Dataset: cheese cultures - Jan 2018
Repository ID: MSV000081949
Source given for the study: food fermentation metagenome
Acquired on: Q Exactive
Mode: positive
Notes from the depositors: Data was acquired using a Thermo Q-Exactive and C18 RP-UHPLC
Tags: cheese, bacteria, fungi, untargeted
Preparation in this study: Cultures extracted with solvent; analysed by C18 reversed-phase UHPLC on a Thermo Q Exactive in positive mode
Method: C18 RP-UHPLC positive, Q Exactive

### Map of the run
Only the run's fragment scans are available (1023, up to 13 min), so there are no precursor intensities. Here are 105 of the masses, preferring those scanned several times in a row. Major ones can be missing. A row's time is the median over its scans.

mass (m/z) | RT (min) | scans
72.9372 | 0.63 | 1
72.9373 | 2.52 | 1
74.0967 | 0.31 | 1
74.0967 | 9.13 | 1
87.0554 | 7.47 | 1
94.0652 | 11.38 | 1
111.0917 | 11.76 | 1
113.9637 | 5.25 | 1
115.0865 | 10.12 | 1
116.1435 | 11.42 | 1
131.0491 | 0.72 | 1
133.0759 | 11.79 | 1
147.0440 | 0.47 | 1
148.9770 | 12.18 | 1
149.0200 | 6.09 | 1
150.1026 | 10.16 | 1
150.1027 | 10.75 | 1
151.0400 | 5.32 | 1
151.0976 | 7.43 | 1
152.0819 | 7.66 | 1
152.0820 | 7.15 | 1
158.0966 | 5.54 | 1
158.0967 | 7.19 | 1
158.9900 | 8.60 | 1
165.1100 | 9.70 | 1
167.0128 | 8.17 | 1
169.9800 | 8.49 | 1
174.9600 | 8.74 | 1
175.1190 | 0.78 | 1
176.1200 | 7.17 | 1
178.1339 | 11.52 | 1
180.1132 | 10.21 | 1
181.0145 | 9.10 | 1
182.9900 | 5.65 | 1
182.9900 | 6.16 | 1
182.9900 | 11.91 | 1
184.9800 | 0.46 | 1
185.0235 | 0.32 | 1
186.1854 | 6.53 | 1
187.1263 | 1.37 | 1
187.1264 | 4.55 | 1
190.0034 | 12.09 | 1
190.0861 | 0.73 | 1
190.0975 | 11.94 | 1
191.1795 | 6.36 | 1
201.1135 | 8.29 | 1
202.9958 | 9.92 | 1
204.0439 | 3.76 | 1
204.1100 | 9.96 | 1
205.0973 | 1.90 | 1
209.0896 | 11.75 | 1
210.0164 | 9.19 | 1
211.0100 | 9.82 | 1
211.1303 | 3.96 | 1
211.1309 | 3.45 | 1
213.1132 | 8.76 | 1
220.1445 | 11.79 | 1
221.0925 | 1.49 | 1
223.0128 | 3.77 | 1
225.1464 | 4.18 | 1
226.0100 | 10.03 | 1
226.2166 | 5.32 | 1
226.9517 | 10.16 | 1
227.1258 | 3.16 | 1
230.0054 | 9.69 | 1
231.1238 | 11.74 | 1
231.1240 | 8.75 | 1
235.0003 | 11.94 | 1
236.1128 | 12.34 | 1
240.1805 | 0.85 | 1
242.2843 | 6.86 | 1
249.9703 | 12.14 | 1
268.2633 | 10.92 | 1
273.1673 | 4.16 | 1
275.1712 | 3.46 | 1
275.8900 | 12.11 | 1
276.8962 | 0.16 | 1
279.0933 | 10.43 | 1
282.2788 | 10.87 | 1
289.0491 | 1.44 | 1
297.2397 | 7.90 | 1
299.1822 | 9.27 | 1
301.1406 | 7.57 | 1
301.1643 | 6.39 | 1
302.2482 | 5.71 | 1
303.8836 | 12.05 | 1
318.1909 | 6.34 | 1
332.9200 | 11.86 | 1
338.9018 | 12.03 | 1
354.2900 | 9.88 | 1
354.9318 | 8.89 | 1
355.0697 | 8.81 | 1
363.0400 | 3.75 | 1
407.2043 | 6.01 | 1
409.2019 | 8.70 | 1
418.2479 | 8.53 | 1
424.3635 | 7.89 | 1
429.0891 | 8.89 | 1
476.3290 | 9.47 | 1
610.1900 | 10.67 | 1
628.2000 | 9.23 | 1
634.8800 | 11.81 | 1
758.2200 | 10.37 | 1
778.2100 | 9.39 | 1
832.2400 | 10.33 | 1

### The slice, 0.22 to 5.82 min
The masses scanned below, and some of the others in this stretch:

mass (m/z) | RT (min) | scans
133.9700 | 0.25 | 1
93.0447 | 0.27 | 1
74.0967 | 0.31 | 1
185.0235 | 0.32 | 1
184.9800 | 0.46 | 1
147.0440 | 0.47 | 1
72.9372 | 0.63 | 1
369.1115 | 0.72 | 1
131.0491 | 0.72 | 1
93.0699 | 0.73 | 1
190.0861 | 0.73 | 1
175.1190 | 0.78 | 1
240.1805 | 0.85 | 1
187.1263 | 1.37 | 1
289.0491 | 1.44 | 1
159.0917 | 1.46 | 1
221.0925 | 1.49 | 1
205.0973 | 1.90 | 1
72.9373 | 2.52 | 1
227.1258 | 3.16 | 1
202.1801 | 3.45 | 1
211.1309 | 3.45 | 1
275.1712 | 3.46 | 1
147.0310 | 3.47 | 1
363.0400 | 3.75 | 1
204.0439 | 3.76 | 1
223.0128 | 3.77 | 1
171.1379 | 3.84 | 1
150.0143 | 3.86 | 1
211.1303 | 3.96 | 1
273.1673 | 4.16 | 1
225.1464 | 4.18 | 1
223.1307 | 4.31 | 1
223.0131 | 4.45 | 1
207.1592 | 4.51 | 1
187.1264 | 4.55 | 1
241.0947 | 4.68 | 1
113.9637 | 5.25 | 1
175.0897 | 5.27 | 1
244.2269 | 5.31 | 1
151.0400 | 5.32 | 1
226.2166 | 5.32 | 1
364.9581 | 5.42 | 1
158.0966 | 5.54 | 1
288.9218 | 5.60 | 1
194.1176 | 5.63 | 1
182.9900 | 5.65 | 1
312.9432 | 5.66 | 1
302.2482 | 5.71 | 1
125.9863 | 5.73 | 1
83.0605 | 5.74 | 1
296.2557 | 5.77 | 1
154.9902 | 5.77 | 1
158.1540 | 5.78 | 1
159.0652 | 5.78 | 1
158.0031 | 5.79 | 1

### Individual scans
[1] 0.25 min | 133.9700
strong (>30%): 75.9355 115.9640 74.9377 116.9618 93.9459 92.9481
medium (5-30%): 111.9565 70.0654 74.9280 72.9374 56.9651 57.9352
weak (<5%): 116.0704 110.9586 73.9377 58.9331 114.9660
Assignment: Reads as inorganic or metal-containing ion.

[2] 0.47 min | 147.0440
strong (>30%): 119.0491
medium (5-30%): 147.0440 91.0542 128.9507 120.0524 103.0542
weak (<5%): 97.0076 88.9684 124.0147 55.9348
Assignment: Ion formula C9H7O2+; adduct and structure open.
Assigned peaks:
  m/z 91.0542 C7H7+ (loss of C2O2)
  m/z 103.0542 C8H7+ (loss of CO2)
  m/z 119.0491 C8H7O+ (loss of CO)
  m/z 147.0440 precursor

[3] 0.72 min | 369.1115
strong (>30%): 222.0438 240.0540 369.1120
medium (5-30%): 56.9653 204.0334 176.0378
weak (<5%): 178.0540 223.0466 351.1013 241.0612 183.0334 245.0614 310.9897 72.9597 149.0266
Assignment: Formula candidates: C16H21N2O6S+, score 0.58. The first would be C16H20N2O6S as [M+H]+. Under C16H21N2O6S+: fragments: 240.0540 C7H14NO6S+, 222.0438 C7H12NO5S+, 204.0334 C7H10NO4S+, 178.0540 C6H12NO3S+, 176.0378 C6H10NO3S+.

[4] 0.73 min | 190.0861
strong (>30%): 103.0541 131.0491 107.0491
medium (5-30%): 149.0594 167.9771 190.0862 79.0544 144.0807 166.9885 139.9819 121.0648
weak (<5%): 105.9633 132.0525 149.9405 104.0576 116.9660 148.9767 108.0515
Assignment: Ion formula C11H12NO2+; adduct and structure open.
Assigned peaks:
  m/z 79.0544 C6H7+
  m/z 103.0541 C8H7+ (loss of C3H5NO2)
  m/z 107.0491 C7H7O+ (loss of C4H5NO)
  m/z 121.0648 C8H9O+ (loss of C3H3NO)
  m/z 131.0491 C9H7O+ (loss of C2H5NO)
  m/z 144.0807 C10H10N+ (loss of CH2O2)
  m/z 149.0594 C9H9O2+ (loss of C2H3N)
  m/z 190.0862 precursor

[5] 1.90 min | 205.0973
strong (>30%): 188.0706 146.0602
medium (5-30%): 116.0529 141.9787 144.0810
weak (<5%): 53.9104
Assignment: [M+H]+ of C11H12N2O2; best candidate, uncertain: Tryptophan, NC(Cc1c[nH]c2ccccc12)C(=O)O. Likely class: Indoles and derivatives.
Candidates for C11H12N2O2 [M+H]+, with the chance of each:
  Tryptophan, NC(Cc1c[nH]c2ccccc12)C(=O)O: 0.68
  something else: 0.32
Assigned peaks:
  m/z 144.0810 C10H10N+ (loss of CH3NO2)
  m/z 146.0602 C9H8NO+ (loss of C2H5NO)
  m/z 188.0706 C11H10NO2+ (loss of NH3)

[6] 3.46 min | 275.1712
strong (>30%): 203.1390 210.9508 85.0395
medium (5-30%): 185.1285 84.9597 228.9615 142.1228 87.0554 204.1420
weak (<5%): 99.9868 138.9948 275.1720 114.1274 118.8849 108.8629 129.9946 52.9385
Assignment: Unassigned.

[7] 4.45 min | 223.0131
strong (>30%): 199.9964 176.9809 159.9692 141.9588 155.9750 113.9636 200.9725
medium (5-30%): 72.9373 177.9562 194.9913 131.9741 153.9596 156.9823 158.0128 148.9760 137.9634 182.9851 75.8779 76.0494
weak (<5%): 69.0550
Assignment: Reads as inorganic or metal-containing ion.

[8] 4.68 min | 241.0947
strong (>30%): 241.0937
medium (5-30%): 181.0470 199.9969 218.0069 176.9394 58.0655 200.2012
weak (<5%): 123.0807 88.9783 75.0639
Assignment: Not annotated.

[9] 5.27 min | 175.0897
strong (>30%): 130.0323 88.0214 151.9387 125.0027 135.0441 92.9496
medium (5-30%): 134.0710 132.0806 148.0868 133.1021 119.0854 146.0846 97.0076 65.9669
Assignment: Neutral losses: C2H7N to 130.0323.

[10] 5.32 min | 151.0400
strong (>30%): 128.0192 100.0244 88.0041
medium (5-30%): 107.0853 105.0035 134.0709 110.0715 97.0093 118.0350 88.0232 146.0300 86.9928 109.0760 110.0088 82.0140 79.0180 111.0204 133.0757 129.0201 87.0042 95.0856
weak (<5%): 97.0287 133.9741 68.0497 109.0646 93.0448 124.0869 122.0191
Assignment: Neutral losses: 3 H2O to 97.0093.

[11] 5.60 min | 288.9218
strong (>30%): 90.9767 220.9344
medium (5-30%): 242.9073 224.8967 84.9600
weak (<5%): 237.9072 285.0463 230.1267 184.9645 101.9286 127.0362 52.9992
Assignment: Reads as inorganic or metal-containing ion. This scan alone may not settle the call.

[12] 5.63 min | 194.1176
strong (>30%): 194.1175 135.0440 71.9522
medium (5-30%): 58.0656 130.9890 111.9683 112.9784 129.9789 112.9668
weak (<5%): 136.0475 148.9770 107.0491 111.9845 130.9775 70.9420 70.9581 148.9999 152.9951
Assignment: Likely formula C11H16NO2 ([M]+, ion C11H16NO2+).

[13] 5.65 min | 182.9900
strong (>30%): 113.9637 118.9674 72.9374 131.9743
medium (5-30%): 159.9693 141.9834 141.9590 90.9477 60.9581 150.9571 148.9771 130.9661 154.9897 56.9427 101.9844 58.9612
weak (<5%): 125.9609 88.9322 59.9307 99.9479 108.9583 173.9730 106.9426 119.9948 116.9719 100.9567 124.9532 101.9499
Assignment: Reads as inorganic or metal-containing ion.

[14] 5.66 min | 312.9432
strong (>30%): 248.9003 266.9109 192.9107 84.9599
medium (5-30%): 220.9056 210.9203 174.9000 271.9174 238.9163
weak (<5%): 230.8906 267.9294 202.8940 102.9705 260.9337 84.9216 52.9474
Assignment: Reads as inorganic or metal-containing ion.

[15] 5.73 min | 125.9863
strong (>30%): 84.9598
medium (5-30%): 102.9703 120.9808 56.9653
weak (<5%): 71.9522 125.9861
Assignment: Reads as calcium adduct ion (CaC3H4NO2+).

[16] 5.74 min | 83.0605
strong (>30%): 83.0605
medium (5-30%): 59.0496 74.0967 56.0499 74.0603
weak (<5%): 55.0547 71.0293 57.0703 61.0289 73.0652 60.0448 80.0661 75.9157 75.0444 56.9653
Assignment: Best ion formula, uncertain: C4H7N2+.

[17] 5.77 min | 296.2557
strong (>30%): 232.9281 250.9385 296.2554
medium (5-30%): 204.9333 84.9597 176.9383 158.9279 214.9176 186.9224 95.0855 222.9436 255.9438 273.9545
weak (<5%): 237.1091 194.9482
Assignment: Reads as inorganic or metal-containing ion.

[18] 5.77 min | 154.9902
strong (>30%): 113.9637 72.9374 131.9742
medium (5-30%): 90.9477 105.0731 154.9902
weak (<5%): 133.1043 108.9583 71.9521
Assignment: Reads as inorganic or metal-containing ion.

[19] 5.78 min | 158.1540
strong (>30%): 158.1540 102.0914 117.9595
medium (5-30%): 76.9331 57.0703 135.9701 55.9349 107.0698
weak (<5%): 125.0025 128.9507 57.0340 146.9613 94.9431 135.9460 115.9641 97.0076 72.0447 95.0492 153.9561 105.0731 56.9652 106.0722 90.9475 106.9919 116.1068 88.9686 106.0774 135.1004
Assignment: Likely formula C9H19NO ([M+H]+, ion C9H20NO+).

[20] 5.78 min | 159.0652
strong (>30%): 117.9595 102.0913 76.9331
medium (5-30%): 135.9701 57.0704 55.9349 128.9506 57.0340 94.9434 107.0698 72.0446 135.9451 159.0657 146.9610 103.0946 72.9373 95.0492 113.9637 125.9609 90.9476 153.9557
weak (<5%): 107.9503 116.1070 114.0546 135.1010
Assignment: Best ion formula, uncertain: C7H11O4+. This scan alone may not settle the call.

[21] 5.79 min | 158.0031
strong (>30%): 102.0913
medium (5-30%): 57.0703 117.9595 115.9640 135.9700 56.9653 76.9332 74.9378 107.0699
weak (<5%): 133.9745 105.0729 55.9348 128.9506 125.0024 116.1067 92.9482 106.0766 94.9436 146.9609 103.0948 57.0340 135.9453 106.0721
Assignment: No annotation.

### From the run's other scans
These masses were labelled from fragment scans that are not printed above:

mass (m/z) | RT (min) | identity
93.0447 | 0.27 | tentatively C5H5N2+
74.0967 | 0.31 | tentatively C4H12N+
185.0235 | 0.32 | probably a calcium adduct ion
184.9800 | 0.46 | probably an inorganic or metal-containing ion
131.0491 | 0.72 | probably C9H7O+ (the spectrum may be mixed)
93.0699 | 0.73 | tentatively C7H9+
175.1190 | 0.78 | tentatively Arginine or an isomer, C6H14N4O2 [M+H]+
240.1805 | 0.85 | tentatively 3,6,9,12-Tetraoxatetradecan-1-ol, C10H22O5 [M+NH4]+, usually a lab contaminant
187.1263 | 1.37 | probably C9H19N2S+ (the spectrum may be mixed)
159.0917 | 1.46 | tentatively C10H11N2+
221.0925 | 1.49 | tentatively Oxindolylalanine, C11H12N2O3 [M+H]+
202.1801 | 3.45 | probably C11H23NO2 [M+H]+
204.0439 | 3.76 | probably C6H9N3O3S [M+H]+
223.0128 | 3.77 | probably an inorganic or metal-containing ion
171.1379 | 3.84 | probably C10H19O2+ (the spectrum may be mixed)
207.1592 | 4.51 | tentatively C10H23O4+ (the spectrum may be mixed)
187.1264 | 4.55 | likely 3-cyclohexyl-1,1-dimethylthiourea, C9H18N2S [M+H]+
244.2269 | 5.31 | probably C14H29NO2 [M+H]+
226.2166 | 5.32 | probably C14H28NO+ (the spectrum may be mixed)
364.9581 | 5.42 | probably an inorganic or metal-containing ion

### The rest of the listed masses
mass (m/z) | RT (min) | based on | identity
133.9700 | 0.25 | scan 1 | probably an inorganic or metal-containing ion
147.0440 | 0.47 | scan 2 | C9H7O2+
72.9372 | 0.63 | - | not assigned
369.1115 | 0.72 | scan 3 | not assigned
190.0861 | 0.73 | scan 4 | C11H12NO2+
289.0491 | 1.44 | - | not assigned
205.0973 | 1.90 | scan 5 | tentatively Tryptophan, C11H12N2O2 [M+H]+
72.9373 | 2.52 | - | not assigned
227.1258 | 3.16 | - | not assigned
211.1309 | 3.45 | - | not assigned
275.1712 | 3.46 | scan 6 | not assigned
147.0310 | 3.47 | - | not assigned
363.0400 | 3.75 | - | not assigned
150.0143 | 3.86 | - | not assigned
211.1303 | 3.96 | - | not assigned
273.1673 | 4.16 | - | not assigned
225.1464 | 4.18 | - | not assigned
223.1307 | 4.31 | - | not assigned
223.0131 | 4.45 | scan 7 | probably an inorganic or metal-containing ion
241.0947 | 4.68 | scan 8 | not assigned
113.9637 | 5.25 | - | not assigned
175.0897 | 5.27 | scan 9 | not assigned
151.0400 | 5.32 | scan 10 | not assigned
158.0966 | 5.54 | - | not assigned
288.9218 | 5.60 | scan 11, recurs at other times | probably an inorganic or metal-containing ion (perhaps background, or a peak's tail)
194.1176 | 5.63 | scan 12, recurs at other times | probably C11H16NO2 [M]+ (perhaps background, or a peak's tail)
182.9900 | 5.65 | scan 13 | probably an inorganic or metal-containing ion
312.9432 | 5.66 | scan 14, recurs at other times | probably an inorganic or metal-containing ion (perhaps background, or a peak's tail)
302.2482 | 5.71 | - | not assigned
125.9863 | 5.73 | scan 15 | probably a calcium adduct ion
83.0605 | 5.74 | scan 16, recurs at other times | tentatively C4H7N2+ (perhaps background, or a peak's tail)
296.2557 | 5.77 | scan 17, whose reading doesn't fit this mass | not assigned
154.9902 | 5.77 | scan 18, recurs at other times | probably an inorganic or metal-containing ion (perhaps background, or a peak's tail)
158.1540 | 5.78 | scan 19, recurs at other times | probably C9H19NO [M+H]+ (perhaps background, or a peak's tail)
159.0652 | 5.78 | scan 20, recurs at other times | tentatively C7H11O4+ (perhaps background, or a peak's tail)
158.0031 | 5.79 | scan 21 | not assigned